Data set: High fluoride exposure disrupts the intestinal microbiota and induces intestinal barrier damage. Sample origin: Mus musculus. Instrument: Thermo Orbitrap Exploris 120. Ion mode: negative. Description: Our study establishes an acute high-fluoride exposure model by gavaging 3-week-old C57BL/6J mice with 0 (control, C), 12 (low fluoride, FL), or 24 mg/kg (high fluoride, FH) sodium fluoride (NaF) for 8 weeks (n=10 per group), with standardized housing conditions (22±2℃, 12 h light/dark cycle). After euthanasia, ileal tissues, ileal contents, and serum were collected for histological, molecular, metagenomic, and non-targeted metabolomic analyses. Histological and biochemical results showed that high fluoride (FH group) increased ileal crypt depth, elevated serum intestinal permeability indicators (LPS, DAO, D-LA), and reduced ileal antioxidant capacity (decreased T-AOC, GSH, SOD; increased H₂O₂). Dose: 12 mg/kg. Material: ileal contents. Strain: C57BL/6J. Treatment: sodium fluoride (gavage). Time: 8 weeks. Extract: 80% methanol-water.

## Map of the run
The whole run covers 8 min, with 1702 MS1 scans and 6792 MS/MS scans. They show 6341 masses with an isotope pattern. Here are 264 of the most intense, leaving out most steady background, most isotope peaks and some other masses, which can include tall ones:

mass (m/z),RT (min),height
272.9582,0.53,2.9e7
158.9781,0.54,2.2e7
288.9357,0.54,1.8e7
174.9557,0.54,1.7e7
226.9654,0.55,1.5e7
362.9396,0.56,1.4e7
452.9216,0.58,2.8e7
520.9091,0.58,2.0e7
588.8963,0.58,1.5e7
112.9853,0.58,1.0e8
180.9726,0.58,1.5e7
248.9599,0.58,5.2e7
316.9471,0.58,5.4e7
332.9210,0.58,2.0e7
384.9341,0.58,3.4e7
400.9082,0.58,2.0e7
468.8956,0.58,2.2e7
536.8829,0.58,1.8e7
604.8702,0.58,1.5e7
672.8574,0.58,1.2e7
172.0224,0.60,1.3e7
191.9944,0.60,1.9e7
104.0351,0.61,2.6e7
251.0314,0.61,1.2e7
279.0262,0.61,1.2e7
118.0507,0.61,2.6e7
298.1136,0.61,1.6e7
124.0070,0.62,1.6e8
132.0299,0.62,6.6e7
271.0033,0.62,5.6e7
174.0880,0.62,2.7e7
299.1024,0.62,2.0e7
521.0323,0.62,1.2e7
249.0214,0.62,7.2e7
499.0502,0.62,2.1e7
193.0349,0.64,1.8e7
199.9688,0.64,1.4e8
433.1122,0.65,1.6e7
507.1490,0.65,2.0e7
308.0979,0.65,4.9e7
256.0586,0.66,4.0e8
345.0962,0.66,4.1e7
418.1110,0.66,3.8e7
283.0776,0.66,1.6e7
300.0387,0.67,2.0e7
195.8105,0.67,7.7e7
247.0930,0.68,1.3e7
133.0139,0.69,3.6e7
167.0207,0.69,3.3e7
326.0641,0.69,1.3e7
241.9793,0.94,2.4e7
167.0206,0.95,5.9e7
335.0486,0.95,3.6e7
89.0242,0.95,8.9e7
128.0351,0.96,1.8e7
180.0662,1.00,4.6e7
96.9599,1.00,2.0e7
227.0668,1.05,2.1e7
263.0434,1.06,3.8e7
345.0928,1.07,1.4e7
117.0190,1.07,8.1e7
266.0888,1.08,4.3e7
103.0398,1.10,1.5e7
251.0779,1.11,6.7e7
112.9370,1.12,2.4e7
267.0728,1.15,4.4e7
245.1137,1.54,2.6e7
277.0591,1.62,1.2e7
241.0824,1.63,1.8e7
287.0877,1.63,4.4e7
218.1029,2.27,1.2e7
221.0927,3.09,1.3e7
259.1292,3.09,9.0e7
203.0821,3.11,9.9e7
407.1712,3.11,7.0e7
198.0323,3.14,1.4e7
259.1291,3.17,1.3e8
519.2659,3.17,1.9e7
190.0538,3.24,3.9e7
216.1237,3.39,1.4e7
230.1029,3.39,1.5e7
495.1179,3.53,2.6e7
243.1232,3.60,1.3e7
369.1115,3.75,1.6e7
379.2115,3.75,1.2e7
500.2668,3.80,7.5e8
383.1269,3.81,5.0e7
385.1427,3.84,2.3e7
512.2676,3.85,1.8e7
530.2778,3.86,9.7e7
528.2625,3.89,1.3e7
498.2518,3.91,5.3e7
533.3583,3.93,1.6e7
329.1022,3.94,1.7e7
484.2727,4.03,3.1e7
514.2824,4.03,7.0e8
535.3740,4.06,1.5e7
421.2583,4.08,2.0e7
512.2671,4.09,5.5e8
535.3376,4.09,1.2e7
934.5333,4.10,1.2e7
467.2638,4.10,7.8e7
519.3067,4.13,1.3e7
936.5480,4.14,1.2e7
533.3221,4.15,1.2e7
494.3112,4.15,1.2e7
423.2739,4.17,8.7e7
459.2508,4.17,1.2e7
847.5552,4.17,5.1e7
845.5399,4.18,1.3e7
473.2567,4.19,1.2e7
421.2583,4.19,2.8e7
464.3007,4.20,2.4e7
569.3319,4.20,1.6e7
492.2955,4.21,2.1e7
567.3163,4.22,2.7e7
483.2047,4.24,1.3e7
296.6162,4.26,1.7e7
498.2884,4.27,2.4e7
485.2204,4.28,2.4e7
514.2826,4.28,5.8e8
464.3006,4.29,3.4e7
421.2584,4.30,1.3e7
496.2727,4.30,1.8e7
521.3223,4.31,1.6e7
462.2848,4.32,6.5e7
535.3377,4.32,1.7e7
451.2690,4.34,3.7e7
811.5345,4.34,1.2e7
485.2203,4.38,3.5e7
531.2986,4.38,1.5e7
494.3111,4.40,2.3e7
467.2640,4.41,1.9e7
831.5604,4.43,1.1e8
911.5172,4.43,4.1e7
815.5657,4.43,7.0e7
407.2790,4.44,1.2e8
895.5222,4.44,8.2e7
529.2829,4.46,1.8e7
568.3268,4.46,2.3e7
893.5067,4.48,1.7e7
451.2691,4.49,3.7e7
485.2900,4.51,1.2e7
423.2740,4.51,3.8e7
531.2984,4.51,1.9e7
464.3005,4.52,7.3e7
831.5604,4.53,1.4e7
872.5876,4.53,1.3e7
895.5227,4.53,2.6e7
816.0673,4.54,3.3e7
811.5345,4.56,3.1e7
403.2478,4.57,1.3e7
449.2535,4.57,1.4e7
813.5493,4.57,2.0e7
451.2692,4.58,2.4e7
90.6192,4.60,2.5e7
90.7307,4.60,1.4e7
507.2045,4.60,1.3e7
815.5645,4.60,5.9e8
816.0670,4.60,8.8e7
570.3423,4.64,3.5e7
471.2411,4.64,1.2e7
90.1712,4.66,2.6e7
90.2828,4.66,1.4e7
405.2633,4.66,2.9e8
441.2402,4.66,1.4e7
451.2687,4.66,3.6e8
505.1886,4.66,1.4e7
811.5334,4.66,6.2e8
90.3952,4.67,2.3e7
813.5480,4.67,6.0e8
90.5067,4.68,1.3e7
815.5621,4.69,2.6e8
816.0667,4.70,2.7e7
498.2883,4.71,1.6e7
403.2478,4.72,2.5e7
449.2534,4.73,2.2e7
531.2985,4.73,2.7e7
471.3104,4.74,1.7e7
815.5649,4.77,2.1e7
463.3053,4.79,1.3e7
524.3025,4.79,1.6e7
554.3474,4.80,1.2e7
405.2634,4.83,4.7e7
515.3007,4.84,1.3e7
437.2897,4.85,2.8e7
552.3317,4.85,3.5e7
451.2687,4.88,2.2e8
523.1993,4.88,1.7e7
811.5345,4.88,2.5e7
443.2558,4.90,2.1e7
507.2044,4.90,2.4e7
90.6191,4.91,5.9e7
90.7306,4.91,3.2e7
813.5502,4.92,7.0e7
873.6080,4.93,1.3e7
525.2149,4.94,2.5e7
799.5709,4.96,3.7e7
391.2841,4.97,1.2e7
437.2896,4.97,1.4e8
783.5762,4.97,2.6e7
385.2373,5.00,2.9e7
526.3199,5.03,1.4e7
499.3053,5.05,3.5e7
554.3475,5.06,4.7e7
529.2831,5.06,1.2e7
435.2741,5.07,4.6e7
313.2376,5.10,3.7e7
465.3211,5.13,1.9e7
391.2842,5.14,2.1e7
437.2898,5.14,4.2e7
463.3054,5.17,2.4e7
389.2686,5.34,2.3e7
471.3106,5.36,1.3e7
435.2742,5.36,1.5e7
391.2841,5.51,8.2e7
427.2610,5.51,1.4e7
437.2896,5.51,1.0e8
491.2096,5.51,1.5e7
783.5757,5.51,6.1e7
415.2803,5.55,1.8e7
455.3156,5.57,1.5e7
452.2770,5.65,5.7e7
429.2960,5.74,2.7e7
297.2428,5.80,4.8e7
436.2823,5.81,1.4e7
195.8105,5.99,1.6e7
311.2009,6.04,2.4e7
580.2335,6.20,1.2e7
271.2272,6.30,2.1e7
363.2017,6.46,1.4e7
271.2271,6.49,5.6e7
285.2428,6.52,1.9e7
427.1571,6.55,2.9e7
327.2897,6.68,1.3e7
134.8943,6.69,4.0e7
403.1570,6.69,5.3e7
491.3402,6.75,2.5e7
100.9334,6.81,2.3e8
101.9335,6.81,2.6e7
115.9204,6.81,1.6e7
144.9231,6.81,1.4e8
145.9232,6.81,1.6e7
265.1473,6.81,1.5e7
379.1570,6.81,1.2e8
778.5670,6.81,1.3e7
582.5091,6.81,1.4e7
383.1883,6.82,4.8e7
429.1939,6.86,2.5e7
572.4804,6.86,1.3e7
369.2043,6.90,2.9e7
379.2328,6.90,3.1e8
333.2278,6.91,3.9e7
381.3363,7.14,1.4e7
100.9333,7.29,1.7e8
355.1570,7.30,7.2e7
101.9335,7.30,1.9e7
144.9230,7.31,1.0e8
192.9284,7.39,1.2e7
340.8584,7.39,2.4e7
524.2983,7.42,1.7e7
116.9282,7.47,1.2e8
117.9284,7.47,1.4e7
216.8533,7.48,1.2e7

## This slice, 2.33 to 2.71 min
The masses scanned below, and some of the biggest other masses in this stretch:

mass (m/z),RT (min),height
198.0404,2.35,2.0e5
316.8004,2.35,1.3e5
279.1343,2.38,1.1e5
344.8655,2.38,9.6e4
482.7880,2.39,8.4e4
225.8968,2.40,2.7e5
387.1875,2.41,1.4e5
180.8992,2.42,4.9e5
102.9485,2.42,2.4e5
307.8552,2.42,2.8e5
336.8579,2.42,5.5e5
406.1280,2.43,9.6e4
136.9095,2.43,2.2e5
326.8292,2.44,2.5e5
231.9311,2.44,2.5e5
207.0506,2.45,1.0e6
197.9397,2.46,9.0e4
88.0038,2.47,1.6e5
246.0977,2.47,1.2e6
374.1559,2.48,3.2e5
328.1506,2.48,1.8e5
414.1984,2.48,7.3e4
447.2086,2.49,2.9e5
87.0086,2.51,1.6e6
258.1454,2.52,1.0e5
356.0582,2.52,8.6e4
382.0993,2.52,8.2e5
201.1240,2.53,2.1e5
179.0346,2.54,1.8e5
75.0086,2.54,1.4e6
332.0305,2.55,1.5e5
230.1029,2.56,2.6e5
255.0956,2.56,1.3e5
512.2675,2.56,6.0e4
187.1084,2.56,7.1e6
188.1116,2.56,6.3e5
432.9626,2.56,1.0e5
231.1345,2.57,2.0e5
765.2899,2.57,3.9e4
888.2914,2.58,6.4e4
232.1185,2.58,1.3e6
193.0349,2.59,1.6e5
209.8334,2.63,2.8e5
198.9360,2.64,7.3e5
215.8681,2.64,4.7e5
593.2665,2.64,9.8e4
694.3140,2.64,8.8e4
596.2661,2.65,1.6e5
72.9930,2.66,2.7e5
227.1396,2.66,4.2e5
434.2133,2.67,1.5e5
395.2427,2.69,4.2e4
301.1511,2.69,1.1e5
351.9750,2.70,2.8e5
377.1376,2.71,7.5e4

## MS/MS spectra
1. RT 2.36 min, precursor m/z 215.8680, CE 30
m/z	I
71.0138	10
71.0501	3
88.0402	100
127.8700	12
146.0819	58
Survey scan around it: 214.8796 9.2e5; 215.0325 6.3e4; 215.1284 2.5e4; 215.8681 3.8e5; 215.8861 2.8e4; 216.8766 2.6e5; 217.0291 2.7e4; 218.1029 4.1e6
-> Likely inorganic or metal-containing ion. A better scan would help confirm this. (p = 0.78)

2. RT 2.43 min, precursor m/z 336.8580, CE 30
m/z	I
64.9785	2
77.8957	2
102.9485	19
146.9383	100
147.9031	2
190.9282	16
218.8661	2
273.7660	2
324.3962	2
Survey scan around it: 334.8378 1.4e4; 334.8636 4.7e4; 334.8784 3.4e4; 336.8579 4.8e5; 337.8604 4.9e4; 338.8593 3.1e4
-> Likely inorganic or metal-containing ion. (p = 0.80)

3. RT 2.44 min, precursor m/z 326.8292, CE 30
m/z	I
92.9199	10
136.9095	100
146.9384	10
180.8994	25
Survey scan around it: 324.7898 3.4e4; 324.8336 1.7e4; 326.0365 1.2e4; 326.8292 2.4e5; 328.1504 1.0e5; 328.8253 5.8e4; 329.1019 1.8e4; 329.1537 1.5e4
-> Likely inorganic or metal-containing ion. (p = 0.80)

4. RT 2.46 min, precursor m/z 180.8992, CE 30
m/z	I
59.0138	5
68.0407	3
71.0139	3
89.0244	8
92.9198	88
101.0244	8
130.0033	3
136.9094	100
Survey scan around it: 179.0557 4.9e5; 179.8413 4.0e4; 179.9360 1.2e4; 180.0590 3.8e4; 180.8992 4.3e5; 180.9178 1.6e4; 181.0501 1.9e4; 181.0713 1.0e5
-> Likely inorganic or metal-containing ion. (p = 0.80)

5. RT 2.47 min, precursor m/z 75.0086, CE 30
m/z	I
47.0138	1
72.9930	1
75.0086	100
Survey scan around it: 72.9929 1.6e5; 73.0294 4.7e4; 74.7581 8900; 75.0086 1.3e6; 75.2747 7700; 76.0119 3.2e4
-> Composition C2H3O3-; not identified further. May be an in-source fragment.

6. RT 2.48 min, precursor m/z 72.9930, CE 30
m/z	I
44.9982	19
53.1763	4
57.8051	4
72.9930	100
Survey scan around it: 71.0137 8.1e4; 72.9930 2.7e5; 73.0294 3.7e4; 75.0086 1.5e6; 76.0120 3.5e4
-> Composition C2HO3-; not identified further. A better scan would help confirm this. (p = 0.98).
Possible structures for C2H2O3 [M-H]- (probability): 0.37 glyoxylate, O=CC(=O)O | 0.03 3-hydroxyoxiran-2-one, O=C1OC1O | 0.03 2,4-dioxabicyclo[1.1.0]butan-1-ol, OC12OC1O2 | 0.57 something else
Annotated peaks: 44.9982 CHO2- (CO lost) | 72.9930 C2HO3- precursor

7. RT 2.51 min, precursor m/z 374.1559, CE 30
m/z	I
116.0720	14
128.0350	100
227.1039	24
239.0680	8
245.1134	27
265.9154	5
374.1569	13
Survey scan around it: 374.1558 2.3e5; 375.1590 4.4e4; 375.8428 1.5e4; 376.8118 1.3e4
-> Composition C15H24N3O8-; not identified further. (p = 1.00). Class: Carboxylic acids and derivatives.
Annotated peaks: 116.0720 C5H10NO2- | 128.0350 C5H6NO3- | 227.1039 C10H15N2O4- (C5H9NO4 lost) | 245.1134 C10H17N2O5- (C5H7NO3 lost) | 374.1569 C15H24N3O8- precursor

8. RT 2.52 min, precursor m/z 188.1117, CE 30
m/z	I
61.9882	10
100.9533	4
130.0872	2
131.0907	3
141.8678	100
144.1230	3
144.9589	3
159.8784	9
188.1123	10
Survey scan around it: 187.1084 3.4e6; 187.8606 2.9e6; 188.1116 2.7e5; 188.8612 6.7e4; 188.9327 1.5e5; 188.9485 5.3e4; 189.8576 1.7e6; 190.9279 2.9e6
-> Composition C8H15N2O3-; not identified further. What was isolated is the M+1 isotope of that ion. The spectrum may be mixed.

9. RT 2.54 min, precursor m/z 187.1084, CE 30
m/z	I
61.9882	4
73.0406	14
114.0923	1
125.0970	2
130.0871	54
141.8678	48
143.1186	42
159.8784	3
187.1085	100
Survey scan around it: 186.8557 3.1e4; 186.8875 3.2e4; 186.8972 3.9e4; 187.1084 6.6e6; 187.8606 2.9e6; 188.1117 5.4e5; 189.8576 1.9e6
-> [M-H]- of C8H16N2O3; a weak lead is Gly-Leu, CC(C)CC(NC(=O)CN)C(=O)O or something close to it. (p = 0.59). Class: Carboxylic acids and derivatives.
Annotated peaks: 73.0406 C2H5N2O- (C6H10O2 lost) | 130.0871 C6H12NO2- (C2H3NO lost) | 143.1186 C7H15N2O- (CO2 lost) | 187.1085 C8H15N2O3- precursor

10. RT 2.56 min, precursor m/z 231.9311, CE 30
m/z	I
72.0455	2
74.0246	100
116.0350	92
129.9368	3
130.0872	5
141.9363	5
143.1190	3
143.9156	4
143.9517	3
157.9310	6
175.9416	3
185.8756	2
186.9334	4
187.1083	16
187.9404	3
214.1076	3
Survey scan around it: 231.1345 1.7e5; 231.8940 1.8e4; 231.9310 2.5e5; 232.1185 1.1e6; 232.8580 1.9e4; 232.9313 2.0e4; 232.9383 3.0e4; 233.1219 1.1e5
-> Likely inorganic or metal-containing ion. A better scan would help confirm this. (p = 0.78) The spectrum may be mixed.

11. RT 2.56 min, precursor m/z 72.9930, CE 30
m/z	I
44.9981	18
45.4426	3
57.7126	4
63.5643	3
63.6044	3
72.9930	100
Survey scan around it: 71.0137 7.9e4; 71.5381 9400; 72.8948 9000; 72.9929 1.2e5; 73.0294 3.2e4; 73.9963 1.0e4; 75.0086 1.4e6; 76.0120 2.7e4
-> Composition C2HO3-; not identified further. A better scan would help confirm this. (p = 0.98).
Possible structures for C2H2O3 [M-H]- (probability): 0.37 glyoxylate, O=CC(=O)O | 0.63 something else
Annotated peaks: 44.9981 CHO2- (CO lost) | 72.9930 C2HO3- precursor

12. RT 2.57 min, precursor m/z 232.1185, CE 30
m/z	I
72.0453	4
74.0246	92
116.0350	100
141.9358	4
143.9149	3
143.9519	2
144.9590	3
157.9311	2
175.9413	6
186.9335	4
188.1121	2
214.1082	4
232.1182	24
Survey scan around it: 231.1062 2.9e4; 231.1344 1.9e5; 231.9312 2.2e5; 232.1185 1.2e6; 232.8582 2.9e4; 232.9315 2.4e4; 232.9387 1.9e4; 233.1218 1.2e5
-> Ion C10H18NO5-, likely [M-H]- of C10H19NO5; structure open. (p = 1.00). Class: Carboxylic acids and derivatives.
Possible structures for C10H19NO5 [M-H]- (probability): 0.05 O=C(O)CNC(=O)CC(O)CCCCCO (in silico) | 0.04 CC(O)CCCC(O)CC(=O)NCC(=O)O (in silico) | 0.03 CCCCC(O)C(O)CC(=O)NCC(=O)O (in silico) | 0.88 something else
Annotated peaks: 72.0453 C3H6NO- (C7H12O4 lost) | 74.0246 C2H4NO2- (C8H14O3 lost) | 116.0350 C4H6NO3- (C6H12O2 lost) | 214.1082 C10H16NO4- (H2O lost) | 232.1182 C10H18NO5- precursor

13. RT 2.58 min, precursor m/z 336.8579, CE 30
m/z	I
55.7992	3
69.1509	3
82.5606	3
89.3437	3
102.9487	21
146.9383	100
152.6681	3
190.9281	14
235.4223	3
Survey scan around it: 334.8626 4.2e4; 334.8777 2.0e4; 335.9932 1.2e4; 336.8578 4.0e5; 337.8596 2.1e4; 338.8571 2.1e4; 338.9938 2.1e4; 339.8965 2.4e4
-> Likely inorganic or metal-containing ion. (p = 0.80)

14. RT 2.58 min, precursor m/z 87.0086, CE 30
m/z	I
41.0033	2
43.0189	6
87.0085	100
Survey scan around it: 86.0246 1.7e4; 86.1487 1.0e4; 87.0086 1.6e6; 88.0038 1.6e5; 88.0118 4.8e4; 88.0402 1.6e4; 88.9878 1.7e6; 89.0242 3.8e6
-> Composition C3H3O3-; not identified further. (p = 1.00).
Annotated peaks: 41.0033 C2HO- (CH2O2 lost) | 43.0189 C2H3O- (CO2 lost) | 87.0085 C3H3O3- precursor

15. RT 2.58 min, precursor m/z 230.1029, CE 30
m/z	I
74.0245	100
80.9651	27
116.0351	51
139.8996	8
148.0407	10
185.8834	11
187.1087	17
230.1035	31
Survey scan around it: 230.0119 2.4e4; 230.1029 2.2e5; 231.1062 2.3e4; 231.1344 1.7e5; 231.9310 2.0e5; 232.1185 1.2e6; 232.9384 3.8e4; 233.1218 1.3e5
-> Ion C10H16NO5-, likely [M-H]- of C10H17NO5; structure open. (p = 0.90). Class: Carboxylic acids and derivatives.
Annotated peaks: 74.0245 C2H4NO2- (C8H12O3 lost) | 116.0351 C4H6NO3- (C6H10O2 lost) | 148.0407 C8H6NO2- | 230.1035 C10H16NO5- precursor

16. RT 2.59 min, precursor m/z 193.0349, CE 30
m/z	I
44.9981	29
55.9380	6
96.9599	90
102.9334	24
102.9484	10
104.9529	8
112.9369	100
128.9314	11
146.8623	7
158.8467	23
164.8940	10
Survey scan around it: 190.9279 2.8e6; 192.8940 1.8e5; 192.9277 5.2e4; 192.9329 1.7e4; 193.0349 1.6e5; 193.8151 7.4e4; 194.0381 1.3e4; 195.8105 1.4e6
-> Ion formula probably C6H9O7-. Much of the strong signal is not assigned to this ion. The spectrum may be mixed.

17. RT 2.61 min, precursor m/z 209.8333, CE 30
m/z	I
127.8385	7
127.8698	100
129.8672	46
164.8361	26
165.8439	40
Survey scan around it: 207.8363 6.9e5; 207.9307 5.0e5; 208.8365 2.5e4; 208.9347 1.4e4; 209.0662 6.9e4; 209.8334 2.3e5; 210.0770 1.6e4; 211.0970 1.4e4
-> Likely inorganic or metal-containing ion. (p = 0.80)

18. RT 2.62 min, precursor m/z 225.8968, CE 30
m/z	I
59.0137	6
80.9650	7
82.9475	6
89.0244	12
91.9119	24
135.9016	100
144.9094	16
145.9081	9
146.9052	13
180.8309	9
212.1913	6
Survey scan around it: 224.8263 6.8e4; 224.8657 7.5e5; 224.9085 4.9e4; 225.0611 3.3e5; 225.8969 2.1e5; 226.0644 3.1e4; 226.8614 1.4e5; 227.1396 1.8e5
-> Likely inorganic or metal-containing ion. (p = 0.80)

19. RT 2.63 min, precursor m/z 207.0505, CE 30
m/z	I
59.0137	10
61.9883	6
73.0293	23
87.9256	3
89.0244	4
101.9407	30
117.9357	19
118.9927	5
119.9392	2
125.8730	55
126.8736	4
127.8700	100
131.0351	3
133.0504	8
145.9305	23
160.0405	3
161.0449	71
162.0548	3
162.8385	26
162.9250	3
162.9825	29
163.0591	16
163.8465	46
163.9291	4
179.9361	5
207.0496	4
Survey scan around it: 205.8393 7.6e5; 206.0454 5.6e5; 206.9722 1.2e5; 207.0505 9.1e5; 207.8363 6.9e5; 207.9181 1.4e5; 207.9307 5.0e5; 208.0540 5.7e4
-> Composition C7H11O7-; not identified further. Much of the strong signal is not assigned to this ion.

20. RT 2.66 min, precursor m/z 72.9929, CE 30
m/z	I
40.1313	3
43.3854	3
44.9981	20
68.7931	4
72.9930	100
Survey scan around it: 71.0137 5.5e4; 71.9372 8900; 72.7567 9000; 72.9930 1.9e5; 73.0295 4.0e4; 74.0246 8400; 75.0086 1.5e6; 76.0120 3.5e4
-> Tentatively glyoxylate, O=CC(=O)O (C2H2O3, [M-H]-). A better scan would help confirm this. (p = 0.51).
Possible structures for C2H2O3 [M-H]- (probability): 0.51 glyoxylate, O=CC(=O)O | 0.09 2,4-dioxabicyclo[1.1.0]butan-1-ol, OC12OC1O2 | 0.04 3-hydroxyoxiran-2-one, O=C1OC1O | 0.04 dioxet-3-ol, Oc1coo1 | 0.32 something else
Annotated peaks: 44.9981 CHO2- (CO lost) | 72.9930 C2HO3- precursor

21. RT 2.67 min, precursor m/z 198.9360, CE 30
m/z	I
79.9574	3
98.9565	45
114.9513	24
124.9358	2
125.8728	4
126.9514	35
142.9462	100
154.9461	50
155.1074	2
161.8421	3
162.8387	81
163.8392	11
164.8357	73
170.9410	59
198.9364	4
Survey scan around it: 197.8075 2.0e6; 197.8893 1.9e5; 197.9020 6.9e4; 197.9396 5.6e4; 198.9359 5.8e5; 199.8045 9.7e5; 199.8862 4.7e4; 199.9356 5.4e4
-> Likely inorganic or metal-containing ion. (p = 0.80)

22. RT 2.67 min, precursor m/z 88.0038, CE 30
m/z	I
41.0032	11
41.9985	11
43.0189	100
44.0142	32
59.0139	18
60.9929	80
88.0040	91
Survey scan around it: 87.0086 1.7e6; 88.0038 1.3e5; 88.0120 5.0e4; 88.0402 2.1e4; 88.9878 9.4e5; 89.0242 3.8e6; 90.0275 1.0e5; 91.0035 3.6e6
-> Precursor loses HCN to 60.9929, CO2 to 44.0142, CH2O2 to 41.9985.

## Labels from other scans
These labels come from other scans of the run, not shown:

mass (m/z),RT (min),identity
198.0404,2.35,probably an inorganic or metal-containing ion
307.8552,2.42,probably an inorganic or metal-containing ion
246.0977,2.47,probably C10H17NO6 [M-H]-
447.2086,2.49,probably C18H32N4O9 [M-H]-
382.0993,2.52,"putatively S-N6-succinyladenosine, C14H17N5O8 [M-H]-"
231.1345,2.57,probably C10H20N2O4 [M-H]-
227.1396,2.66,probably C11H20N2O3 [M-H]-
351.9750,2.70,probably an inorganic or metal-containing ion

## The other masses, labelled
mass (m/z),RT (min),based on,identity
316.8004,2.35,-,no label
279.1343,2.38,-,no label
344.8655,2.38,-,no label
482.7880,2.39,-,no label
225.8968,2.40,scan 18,probably an inorganic or metal-containing ion
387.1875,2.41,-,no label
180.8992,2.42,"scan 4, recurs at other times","probably an inorganic or metal-containing ion (perhaps background, or a peak's tail)"
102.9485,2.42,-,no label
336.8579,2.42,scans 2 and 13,probably an inorganic or metal-containing ion
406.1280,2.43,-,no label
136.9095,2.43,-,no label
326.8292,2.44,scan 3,probably an inorganic or metal-containing ion
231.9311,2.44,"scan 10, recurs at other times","probably an inorganic or metal-containing ion (perhaps background, or a peak's tail)"
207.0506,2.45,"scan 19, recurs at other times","probably C7H11O7- (the spectrum may be mixed) (perhaps background, or a peak's tail)"
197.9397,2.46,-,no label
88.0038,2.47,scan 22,no label
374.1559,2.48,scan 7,C15H24N3O8-
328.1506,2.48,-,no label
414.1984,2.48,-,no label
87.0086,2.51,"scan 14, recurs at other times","C3H3O3- (perhaps background, or a peak's tail)"
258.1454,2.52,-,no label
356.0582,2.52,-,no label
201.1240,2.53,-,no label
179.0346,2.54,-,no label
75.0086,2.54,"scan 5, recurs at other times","probably C2H3O3- (perhaps background, or a peak's tail)"
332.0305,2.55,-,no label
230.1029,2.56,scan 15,probably C10H17NO5 [M-H]-
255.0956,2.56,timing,probably [M-H+HCOONa]- of the molecule that gives 187.1084 (tentatively Gly-Leu or an isomer)
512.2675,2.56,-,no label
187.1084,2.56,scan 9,"tentatively Gly-Leu or an isomer, C8H16N2O3 [M-H]-"
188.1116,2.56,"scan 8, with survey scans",probably an isotope peak of 187.1084
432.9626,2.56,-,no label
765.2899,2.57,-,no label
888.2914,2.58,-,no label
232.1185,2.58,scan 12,probably C10H19NO5 [M-H]-
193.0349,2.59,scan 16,tentatively C6H9O7- (the spectrum may be mixed)
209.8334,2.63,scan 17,probably an inorganic or metal-containing ion
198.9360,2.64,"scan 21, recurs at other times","probably an inorganic or metal-containing ion (perhaps background, or a peak's tail)"
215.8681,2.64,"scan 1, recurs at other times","probably an inorganic or metal-containing ion (perhaps background, or a peak's tail)"
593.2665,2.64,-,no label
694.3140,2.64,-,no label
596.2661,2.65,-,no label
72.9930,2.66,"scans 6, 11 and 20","tentatively glyoxylate, C2H2O3 [M-H]-"
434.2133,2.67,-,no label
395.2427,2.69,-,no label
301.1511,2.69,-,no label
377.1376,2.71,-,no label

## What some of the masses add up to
- At 2.56 min, 2 masses probably come from one molecule, tentatively Gly-Leu or an isomer (C8H16N2O3): 187.1084 [M-H]- and 255.0956 [M-H+HCOONa]-.